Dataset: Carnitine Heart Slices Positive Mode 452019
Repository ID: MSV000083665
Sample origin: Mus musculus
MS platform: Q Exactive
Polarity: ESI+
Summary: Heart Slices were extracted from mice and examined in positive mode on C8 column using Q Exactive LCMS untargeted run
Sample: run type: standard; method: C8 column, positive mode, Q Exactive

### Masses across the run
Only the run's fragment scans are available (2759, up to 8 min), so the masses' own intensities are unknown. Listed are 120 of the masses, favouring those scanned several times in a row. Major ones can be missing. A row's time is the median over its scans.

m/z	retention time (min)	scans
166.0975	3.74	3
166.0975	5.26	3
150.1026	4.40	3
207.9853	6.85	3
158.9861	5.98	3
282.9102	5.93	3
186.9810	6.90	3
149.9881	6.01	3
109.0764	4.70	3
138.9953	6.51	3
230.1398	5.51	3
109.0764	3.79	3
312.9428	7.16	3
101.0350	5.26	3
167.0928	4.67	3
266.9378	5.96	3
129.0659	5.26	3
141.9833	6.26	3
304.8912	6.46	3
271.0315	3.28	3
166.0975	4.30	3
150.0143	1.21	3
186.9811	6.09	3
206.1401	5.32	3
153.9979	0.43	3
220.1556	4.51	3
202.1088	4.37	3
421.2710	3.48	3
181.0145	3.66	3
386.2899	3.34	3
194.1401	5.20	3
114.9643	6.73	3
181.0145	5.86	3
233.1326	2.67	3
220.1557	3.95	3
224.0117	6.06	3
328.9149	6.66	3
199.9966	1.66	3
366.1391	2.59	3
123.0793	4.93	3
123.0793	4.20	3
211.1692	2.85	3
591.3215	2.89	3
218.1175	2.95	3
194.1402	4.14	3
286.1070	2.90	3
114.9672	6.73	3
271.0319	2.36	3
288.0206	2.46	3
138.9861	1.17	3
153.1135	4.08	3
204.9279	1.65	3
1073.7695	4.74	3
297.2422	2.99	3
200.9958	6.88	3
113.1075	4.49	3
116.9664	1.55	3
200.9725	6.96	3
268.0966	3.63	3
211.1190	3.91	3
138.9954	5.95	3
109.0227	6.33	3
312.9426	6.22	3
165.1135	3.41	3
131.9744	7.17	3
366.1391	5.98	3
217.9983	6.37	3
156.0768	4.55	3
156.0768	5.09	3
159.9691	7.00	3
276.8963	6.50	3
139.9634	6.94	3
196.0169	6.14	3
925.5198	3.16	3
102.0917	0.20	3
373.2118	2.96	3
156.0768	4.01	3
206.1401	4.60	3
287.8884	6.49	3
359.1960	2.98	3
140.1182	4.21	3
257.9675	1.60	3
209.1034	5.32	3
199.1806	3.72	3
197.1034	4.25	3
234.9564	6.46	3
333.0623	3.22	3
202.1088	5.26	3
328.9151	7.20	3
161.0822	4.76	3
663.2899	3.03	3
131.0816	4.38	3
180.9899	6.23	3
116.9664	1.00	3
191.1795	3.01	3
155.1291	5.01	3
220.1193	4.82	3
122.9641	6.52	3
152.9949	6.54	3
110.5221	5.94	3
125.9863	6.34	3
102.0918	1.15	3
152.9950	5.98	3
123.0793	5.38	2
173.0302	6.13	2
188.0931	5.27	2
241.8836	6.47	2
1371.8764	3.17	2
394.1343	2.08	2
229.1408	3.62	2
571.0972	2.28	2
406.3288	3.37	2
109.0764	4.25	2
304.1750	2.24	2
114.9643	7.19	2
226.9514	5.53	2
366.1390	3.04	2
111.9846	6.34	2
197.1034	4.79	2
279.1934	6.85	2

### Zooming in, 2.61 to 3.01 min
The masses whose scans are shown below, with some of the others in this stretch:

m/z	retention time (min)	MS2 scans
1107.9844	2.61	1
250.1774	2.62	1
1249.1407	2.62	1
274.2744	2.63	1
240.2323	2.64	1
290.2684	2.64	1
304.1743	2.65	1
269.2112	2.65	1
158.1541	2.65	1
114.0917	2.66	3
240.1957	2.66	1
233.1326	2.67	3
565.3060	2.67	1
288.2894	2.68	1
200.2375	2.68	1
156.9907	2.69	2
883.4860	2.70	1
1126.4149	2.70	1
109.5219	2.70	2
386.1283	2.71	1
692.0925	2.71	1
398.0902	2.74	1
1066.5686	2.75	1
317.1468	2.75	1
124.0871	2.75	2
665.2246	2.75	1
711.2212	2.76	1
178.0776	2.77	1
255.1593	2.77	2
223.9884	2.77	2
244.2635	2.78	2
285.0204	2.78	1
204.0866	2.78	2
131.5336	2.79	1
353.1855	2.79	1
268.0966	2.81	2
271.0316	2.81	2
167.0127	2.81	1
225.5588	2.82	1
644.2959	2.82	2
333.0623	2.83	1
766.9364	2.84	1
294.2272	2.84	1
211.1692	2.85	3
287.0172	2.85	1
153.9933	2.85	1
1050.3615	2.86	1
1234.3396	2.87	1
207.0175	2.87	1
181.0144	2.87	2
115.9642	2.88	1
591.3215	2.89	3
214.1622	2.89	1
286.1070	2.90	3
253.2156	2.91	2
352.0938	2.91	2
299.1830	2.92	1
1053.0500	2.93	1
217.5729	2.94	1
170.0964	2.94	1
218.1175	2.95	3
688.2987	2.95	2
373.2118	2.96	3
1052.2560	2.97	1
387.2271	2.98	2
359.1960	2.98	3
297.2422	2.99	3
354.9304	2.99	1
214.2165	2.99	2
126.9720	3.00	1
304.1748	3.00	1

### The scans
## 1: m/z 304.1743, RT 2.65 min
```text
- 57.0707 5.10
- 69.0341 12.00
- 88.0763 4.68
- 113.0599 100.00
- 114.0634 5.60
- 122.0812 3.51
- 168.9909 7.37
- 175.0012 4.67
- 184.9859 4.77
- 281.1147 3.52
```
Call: [M+NH4]+ of C14H22O6, probably C=C(C)C(=O)OCCOCCOCCOC(=O)C(=C)C. Class: Carboxylic acids and derivatives.
Ranked candidates for C14H22O6 [M+NH4]+:
  C=C(C)C(=O)OCCOCCOCCOC(=O)C(=C)C 0.71
  not listed 0.29
Peaks:
  57.0707 = C4H9+
  69.0341 = C4H5O+ from *C(=O)C(=C)C
  113.0599 = C6H9O2+ from *CCOC(=O)C(=C)C

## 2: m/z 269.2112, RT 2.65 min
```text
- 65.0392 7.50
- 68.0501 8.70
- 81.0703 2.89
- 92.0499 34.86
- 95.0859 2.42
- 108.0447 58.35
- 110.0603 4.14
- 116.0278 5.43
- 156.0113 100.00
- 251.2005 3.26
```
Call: The ion is C16H29O3+. A better scan would help confirm this. Much of the strong signal is not assigned to this ion.

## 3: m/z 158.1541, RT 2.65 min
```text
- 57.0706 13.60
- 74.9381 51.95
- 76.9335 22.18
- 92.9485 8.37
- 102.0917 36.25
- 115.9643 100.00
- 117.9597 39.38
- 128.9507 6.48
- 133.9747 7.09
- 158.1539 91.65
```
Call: The ion is C9H20NO+. A better scan would help confirm this. Much of the strong signal is not assigned to this ion.

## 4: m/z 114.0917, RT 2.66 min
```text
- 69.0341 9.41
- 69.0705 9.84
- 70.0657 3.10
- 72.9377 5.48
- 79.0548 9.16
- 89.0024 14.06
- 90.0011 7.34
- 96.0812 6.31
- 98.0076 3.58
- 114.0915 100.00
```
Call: Ion C6H12NO+, likely [M+H]+ of C6H11NO; structure open.
Ranked candidates:
  Caprolactam, OC1=NCCCCC1 as [M+H]+ 0.43
  Aminocaproic acid, NCCCCCC(=O)O as [M+H-H2O]+ 0.05
  not listed 0.52
Peaks:
  69.0341 = C4H5O+ (loss of C2H7N)
  69.0705 = C5H9+ (loss of CH3NO)
  70.0657 = C4H8N+ (loss of C2H4O)
  79.0548 = C6H7+ (loss of H2O + NH3)
  96.0812 = C6H10N+ (loss of H2O)
  114.0915 = precursor

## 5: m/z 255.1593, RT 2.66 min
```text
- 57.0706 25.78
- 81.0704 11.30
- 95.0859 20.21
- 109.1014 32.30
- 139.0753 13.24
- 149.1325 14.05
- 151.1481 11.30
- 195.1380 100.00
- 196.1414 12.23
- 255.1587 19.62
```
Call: Ion C14H23O4+, likely [M+H]+ of C14H22O4; structure open.
Peaks:
  57.0706 = C4H9+ (loss of C10H14O4)
  81.0704 = C6H9+ (loss of C8H14O4)
  95.0859 = C7H11+ (loss of C7H12O4)
  109.1014 = C8H13+ (loss of C6H10O4)
  139.0753 = C8H11O2+ (loss of C6H12O2)
  149.1325 = C11H17+ (loss of C3H6O4)
  151.1481 = C11H19+ (loss of C3H4O4)
  195.1380 = C12H19O2+ (loss of C2H4O2)
  255.1587 = precursor

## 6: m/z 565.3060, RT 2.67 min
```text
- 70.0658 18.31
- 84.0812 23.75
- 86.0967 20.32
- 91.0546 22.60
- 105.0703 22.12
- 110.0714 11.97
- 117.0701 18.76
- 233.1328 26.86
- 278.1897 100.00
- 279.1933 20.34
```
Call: Fragments with one fitting formula: 117.0701 C9H9+, 110.0714 C5H8N3+, 105.0703 C8H9+, 91.0546 C7H7+, 86.0967 C5H12N+, 84.0812 C5H10N+. Often a marker: 91.0546 (benzyl or tropylium), 86.0967 (leucine or isoleucine immonium), 84.0812 (lysine or pipecolate immonium); isomers are possible.

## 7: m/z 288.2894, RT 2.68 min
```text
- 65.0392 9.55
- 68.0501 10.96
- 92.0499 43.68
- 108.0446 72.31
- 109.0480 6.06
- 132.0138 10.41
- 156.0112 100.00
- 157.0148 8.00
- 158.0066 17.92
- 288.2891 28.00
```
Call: Ion C17H38NO2+, likely [M+NH4]+ of C17H34O2; structure open.

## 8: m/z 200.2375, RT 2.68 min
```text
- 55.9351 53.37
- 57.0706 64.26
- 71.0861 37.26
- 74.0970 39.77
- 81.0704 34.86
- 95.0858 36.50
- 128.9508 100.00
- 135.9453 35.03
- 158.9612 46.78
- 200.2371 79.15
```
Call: Tentative composition C13H30N+.

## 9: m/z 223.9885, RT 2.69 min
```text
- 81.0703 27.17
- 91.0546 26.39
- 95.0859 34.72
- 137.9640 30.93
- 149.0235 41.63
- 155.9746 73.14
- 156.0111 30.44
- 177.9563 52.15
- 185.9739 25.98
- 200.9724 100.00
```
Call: Reads as inorganic or metal-containing ion. A better scan would help confirm this.

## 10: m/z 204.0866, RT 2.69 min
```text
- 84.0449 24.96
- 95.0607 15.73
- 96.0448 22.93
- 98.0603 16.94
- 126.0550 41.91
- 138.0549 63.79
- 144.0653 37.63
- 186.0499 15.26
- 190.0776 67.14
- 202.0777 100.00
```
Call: Precursor loses C2H4O2 to 144.0653. Fragments with one fitting formula: 144.0653 C6H10NO3+, 138.0549 C7H8NO2+, 126.0550 C6H8NO2+, 98.0603 C5H8NO+, 96.0448 C5H6NO+, 95.0607 C5H7N2+, 84.0449 C4H6NO+. Often a marker: 84.0449 (glutamate or glutamine fragment); isomers are possible.

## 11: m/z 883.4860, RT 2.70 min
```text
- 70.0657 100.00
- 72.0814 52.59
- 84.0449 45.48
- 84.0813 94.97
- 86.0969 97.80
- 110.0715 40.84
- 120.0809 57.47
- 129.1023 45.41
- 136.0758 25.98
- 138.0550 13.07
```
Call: Fragments with one fitting formula: 138.0550 C7H8NO2+, 136.0758 C8H10NO+, 129.1023 C6H13N2O+, 120.0809 C8H10N+, 110.0715 C5H8N3+, 86.0969 C5H12N+, 84.0813 C5H10N+, 84.0449 C4H6NO+. Often a marker: 136.0758 (tyrosine immonium), 120.0809 (phenylalanine immonium), 110.0715 (histidine immonium); isomers are possible.

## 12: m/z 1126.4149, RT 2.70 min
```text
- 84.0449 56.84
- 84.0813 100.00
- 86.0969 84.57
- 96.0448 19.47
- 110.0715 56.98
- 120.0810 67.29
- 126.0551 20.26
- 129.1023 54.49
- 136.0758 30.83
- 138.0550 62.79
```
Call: Fragments with one fitting formula: 138.0550 C7H8NO2+, 136.0758 C8H10NO+, 129.1023 C6H13N2O+, 126.0551 C6H8NO2+, 120.0810 C8H10N+, 110.0715 C5H8N3+, 96.0448 C5H6NO+, 86.0969 C5H12N+. Often a marker: 136.0758 (tyrosine immonium), 120.0810 (phenylalanine immonium), 110.0715 (histidine immonium); isomers are possible.

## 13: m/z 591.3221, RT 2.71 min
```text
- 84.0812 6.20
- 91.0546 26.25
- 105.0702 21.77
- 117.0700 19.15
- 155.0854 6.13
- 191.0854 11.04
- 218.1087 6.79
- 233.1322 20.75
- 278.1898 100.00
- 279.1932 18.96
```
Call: Tentative composition C38H43N2O4+.
Peaks:
  84.0812 = C5H10N+
  91.0546 = C7H7+
  105.0702 = C8H9+
  117.0700 = C9H9+
  155.0854 = C12H11+
  191.0854 = C15H11+
  233.1322 = C18H17+
  278.1898 = C20H24N+

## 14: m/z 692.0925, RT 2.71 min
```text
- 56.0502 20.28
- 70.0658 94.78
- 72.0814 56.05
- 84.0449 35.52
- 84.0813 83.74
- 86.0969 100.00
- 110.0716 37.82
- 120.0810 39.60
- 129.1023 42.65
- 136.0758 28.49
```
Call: Fragments with one fitting formula: 136.0758 C8H10NO+, 129.1023 C6H13N2O+, 120.0810 C8H10N+, 110.0716 C5H8N3+, 86.0969 C5H12N+, 84.0449 C4H6NO+. Often a marker: 136.0758 (tyrosine immonium), 120.0810 (phenylalanine immonium), 110.0716 (histidine immonium); isomers are possible.

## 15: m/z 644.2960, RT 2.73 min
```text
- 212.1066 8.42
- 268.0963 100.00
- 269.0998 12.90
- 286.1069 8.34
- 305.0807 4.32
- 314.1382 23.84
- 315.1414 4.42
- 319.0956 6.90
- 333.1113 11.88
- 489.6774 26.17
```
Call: [2M+NH4]+ of C18H19NO4; best candidate, uncertain: Coumarin 314, CCOC(=O)c1cc2cc3c4c(c2oc1=O)CCCN4CCC3. This ion alone may not settle the call.
Peaks:
  212.1066 = C14H14NO+
  268.0963 = C16H14NO3+
  286.1069 = C16H16NO4+
  305.0807 = C19H13O4+
  314.1382 = C18H20NO4+
  319.0956 = C20H15O4+
  333.1113 = C21H17O4+

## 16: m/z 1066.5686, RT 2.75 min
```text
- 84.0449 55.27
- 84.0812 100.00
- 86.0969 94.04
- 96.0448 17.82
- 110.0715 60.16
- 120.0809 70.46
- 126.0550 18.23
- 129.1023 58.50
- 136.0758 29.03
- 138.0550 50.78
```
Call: Fragments with one fitting formula: 138.0550 C7H8NO2+, 136.0758 C8H10NO+, 129.1023 C6H13N2O+, 126.0550 C6H8NO2+, 120.0809 C8H10N+, 110.0715 C5H8N3+, 96.0448 C5H6NO+, 86.0969 C5H12N+, 84.0812 C5H10N+, 84.0449 C4H6NO+. Often a marker: 136.0758 (tyrosine immonium), 120.0809 (phenylalanine immonium), 110.0715 (histidine immonium); isomers are possible.

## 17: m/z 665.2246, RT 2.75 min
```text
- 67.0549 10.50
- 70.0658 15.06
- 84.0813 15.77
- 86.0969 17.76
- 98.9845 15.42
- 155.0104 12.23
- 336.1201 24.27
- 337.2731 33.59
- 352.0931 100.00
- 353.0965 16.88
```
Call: Elutes with scan 15, and the two masses fit one molecule, C18H19NO4, as [2M+NH4]+ there and [2M+K]+ here. Without that clue: Fragments with one fitting formula: 86.0969 C5H12N+. Often a marker: 86.0969 (leucine or isoleucine immonium); isomers are possible.

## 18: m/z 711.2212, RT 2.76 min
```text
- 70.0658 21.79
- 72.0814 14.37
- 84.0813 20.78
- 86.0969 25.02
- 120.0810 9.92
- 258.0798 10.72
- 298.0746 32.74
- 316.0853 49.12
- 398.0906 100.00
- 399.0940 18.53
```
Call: Fragments with one fitting formula: 120.0810 C8H10N+, 86.0969 C5H12N+. Often a marker: 86.0969 (leucine or isoleucine immonium); isomers are possible.

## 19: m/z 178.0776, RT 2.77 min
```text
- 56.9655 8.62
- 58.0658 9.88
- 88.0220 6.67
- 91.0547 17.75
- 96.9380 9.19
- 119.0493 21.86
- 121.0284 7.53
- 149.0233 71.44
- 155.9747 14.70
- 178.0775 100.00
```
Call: No confident match or formula.

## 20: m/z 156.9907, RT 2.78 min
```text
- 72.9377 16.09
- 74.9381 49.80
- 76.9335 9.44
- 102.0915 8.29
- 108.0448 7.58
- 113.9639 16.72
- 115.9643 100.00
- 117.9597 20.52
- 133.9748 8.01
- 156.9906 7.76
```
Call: Reads as inorganic or metal-containing ion.

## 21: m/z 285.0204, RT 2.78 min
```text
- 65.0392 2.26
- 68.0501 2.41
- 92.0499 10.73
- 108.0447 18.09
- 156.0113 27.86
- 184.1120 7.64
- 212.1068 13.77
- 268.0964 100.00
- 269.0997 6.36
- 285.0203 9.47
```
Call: The ion is C10H10ClN4O2S+. Much of the strong signal is not assigned to this ion.

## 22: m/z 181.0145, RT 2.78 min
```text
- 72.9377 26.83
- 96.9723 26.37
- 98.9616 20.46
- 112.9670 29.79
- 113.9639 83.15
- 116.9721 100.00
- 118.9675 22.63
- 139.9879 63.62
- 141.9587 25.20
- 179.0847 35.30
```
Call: Reads as inorganic or metal-containing ion.

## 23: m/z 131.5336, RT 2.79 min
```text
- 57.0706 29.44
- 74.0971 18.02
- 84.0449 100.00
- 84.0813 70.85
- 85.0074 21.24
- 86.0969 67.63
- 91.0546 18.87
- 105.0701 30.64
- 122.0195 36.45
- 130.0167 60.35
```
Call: No confident match or formula.

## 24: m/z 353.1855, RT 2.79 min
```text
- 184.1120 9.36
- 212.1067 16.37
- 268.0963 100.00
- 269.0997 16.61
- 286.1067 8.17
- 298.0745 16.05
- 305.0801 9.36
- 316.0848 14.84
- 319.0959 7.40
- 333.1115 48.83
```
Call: [M+H]+ of C21H24N2O3, probably O=C(c1cc2cc3c4c(c2oc1=O)CCCN4CCC3)N1CCCCC1. Class: Coumarins and derivatives.
Ranked candidates for C21H24N2O3 [M+H]+:
  O=C(c1cc2cc3c4c(c2oc1=O)CCCN4CCC3)N1CCCCC1 0.74
  not listed 0.26
Peaks:
  184.1120 = C13H14N+ (loss of C8H11NO3)
  212.1067 = C14H14NO+ (loss of C7H11NO2)
  268.0963 = C16H14NO3+ from *C(=O)c1cc2cc3c4c(c2oc1=O)CCCN4CCC3

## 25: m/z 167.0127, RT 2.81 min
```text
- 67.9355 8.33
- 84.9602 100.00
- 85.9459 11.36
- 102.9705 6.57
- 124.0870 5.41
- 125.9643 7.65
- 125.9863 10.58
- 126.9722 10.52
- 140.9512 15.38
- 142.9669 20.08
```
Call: Reads as inorganic or metal-containing ion.

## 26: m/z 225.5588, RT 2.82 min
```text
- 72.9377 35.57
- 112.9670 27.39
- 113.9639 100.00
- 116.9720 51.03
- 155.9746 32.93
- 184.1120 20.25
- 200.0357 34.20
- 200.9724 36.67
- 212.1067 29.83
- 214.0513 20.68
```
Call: Reads as inorganic or metal-containing ion.

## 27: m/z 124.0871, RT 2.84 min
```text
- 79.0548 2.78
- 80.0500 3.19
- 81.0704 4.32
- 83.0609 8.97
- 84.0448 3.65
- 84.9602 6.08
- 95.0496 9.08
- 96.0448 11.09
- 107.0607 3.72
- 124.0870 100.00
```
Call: The ion is C6H10N3+.

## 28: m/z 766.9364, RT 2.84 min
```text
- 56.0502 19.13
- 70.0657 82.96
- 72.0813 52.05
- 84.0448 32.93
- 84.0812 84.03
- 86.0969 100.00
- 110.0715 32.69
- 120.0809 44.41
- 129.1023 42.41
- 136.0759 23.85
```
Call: Fragments with one fitting formula: 136.0759 C8H10NO+, 129.1023 C6H13N2O+, 120.0809 C8H10N+, 110.0715 C5H8N3+, 86.0969 C5H12N+, 84.0812 C5H10N+, 84.0448 C4H6NO+. Often a marker: 136.0759 (tyrosine immonium), 120.0809 (phenylalanine immonium), 110.0715 (histidine immonium); isomers are possible.

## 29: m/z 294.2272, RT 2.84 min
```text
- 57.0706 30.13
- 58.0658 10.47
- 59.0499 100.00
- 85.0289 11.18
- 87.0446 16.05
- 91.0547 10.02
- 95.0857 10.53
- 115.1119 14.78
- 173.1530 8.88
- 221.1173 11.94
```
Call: Ion C14H32NO5+, likely [M+NH4]+ of C14H28O5; structure open.
Peaks:
  57.0706 = C4H9+
  59.0499 = C3H7O+
  85.0289 = C4H5O2+
  87.0446 = C4H7O2+
  91.0547 = C7H7+
  95.0857 = C7H11+
  115.1119 = C7H15O+ (loss of C7H17NO4)
  173.1530 = C10H21O2+ (loss of C4H11NO3)

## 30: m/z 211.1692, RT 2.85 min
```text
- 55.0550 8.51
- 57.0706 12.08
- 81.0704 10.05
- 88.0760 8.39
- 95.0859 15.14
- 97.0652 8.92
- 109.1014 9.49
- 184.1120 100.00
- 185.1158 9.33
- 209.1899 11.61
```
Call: Ion C13H23O2+, likely [M+H]+ of C13H22O2; structure open. Much of the strong signal is not assigned to this ion.

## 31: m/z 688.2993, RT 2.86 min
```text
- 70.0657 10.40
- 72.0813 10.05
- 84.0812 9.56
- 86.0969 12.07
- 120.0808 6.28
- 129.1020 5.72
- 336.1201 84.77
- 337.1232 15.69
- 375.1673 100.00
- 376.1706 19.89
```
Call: Fragments with one fitting formula: 129.1020 C6H13N2O+, 120.0808 C8H10N+, 86.0969 C5H12N+, 84.0812 C5H10N+.

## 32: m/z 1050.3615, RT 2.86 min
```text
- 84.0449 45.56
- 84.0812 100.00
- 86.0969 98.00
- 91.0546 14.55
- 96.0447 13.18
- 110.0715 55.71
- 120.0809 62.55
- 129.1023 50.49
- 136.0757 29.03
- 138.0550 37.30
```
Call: Fragments with one fitting formula: 138.0550 C7H8NO2+, 136.0757 C8H10NO+, 129.1023 C6H13N2O+, 120.0809 C8H10N+, 110.0715 C5H8N3+, 96.0447 C5H6NO+, 91.0546 C7H7+, 86.0969 C5H12N+, 84.0812 C5H10N+, 84.0449 C4H6NO+. Often a marker: 136.0757 (tyrosine immonium), 120.0809 (phenylalanine immonium), 110.0715 (histidine immonium); isomers are possible.

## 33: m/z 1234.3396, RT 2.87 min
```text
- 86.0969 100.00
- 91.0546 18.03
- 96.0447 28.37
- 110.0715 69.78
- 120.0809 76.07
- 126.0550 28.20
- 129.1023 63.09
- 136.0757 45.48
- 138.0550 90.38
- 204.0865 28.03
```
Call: Fragments with one fitting formula: 138.0550 C7H8NO2+, 136.0757 C8H10NO+, 129.1023 C6H13N2O+, 126.0550 C6H8NO2+, 120.0809 C8H10N+, 110.0715 C5H8N3+, 96.0447 C5H6NO+, 91.0546 C7H7+, 86.0969 C5H12N+. Often a marker: 136.0757 (tyrosine immonium), 120.0809 (phenylalanine immonium), 110.0715 (histidine immonium); isomers are possible.

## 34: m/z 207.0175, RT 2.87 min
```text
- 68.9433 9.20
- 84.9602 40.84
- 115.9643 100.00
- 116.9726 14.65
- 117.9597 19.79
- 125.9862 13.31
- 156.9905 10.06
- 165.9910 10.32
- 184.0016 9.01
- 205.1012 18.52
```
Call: Reads as inorganic or metal-containing ion.

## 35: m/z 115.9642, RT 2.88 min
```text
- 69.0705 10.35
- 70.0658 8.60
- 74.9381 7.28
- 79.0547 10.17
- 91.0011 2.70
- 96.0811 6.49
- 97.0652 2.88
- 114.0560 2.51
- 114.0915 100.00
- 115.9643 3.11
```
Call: Unassigned.

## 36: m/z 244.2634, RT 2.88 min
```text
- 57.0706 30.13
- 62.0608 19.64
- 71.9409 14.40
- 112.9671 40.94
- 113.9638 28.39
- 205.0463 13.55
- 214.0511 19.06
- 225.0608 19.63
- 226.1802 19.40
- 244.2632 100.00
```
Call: Tentative composition C15H34NO+.

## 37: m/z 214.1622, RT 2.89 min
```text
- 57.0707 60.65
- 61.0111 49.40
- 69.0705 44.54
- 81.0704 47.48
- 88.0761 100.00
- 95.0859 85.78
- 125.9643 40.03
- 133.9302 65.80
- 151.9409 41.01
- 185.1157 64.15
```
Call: Tentative composition C12H24NS+.

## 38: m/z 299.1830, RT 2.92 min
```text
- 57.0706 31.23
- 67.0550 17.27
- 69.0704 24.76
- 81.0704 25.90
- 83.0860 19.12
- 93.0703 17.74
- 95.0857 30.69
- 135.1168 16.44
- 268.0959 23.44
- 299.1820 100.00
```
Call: Tentative composition C14H28NaO5+.
Peaks:
  57.0706 = C4H9+
  67.0550 = C5H7+
  69.0704 = C5H9+
  81.0704 = C6H9+
  83.0860 = C6H11+
  93.0703 = C7H9+
  95.0857 = C7H11+
  135.1168 = C10H15+
  299.1820 = precursor

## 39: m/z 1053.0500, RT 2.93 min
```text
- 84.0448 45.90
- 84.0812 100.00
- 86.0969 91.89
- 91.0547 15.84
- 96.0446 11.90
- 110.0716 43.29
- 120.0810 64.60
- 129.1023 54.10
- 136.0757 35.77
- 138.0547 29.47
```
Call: Fragments with one fitting formula: 138.0547 C7H8NO2+, 136.0757 C8H10NO+, 129.1023 C6H13N2O+, 120.0810 C8H10N+, 110.0716 C5H8N3+, 96.0446 C5H6NO+, 86.0969 C5H12N+, 84.0812 C5H10N+, 84.0448 C4H6NO+. Often a marker: 136.0757 (tyrosine immonium), 120.0810 (phenylalanine immonium), 110.0716 (histidine immonium); isomers are possible.

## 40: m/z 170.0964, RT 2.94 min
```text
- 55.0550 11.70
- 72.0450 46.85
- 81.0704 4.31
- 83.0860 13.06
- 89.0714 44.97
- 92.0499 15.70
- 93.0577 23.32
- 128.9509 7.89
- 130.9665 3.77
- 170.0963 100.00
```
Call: The ion is C12H12N+.

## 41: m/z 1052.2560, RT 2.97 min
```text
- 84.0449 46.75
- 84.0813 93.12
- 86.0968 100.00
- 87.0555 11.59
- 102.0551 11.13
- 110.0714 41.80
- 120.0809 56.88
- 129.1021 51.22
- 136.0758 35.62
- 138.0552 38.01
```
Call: Fragments with one fitting formula: 138.0552 C7H8NO2+, 136.0758 C8H10NO+, 129.1021 C6H13N2O+, 120.0809 C8H10N+, 110.0714 C5H8N3+, 102.0551 C4H8NO2+, 87.0555 C3H7N2O+, 86.0968 C5H12N+, 84.0813 C5H10N+, 84.0449 C4H6NO+. Often a marker: 136.0758 (tyrosine immonium), 120.0809 (phenylalanine immonium), 110.0714 (histidine immonium); isomers are possible.

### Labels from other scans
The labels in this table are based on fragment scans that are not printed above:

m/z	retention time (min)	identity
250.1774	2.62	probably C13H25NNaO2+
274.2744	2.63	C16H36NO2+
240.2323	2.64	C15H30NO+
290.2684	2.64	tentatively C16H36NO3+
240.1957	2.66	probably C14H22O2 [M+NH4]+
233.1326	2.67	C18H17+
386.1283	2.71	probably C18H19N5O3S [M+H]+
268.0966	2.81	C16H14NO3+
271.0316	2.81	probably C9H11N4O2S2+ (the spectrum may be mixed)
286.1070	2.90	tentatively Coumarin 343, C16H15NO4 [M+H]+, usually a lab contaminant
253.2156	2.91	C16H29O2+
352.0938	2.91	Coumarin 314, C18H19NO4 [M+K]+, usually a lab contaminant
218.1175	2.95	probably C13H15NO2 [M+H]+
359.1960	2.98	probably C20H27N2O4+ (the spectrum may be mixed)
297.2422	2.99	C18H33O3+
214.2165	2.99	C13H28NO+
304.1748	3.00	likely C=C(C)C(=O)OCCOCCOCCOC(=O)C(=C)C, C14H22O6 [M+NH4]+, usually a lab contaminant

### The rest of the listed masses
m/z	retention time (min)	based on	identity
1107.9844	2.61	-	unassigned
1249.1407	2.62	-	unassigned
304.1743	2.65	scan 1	likely C=C(C)C(=O)OCCOCCOCCOC(=O)C(=C)C, C14H22O6 [M+NH4]+, usually a lab contaminant
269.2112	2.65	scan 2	probably C16H29O3+ (the spectrum may be mixed)
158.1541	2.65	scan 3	probably C9H20NO+ (the spectrum may be mixed)
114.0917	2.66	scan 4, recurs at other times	probably C6H11NO [M+H]+ (perhaps background, or a peak's tail)
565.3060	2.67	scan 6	unassigned
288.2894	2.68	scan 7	probably C17H34O2 [M+NH4]+
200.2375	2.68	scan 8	tentatively C13H30N+
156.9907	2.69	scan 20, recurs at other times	probably an inorganic or metal-containing ion (perhaps background, or a peak's tail)
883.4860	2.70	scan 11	unassigned
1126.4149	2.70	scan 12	unassigned
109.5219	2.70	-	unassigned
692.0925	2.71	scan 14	unassigned
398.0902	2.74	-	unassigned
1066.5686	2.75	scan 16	unassigned
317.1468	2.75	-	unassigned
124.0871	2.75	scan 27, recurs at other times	probably C6H10N3+ (perhaps background, or a peak's tail)
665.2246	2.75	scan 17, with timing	probably [2M+K]+ of the molecule that gives 644.2959 (tentatively Coumarin 314), usually a lab contaminant
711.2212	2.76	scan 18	unassigned
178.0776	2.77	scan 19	unassigned
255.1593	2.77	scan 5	probably C14H22O4 [M+H]+
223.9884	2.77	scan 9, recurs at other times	probably an inorganic or metal-containing ion (perhaps background, or a peak's tail)
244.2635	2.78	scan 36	tentatively C15H34NO+
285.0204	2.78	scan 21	probably C10H10ClN4O2S+ (the spectrum may be mixed)
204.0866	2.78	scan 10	unassigned
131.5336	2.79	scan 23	unassigned
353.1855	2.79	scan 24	likely O=C(c1cc2cc3c4c(c2oc1=O)CCCN4CCC3)N1CCCCC1, C21H24N2O3 [M+H]+
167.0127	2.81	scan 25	probably an inorganic or metal-containing ion
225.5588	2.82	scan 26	probably an inorganic or metal-containing ion
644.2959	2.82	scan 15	tentatively Coumarin 314, C18H19NO4 [2M+NH4]+, usually a lab contaminant
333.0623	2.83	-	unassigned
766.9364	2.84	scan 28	unassigned
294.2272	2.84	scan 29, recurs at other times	probably C14H28O5 [M+NH4]+ (perhaps background, or a peak's tail)
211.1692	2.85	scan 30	probably C13H22O2 [M+H]+ (the spectrum may be mixed)
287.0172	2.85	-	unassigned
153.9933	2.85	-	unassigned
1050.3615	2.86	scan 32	unassigned
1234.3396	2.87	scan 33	unassigned
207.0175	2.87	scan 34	probably an inorganic or metal-containing ion
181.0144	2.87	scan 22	probably an inorganic or metal-containing ion
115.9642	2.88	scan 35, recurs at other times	unassigned (perhaps background, or a peak's tail)
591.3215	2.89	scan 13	tentatively C38H43N2O4+
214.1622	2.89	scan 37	tentatively C12H24NS+
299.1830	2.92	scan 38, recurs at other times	tentatively C14H28NaO5+ (perhaps background, or a peak's tail)
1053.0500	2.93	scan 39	unassigned
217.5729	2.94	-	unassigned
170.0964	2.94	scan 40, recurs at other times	probably C12H12N+ (perhaps background, or a peak's tail)
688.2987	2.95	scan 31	unassigned
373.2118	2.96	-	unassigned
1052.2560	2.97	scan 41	unassigned
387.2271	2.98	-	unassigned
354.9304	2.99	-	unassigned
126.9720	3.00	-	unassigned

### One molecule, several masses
- At 2.82 min, 2 masses probably come from one molecule, tentatively Coumarin 314 (C18H19NO4), usually a lab contaminant: 644.2959 [2M+NH4]+ and 665.2246 [2M+K]+.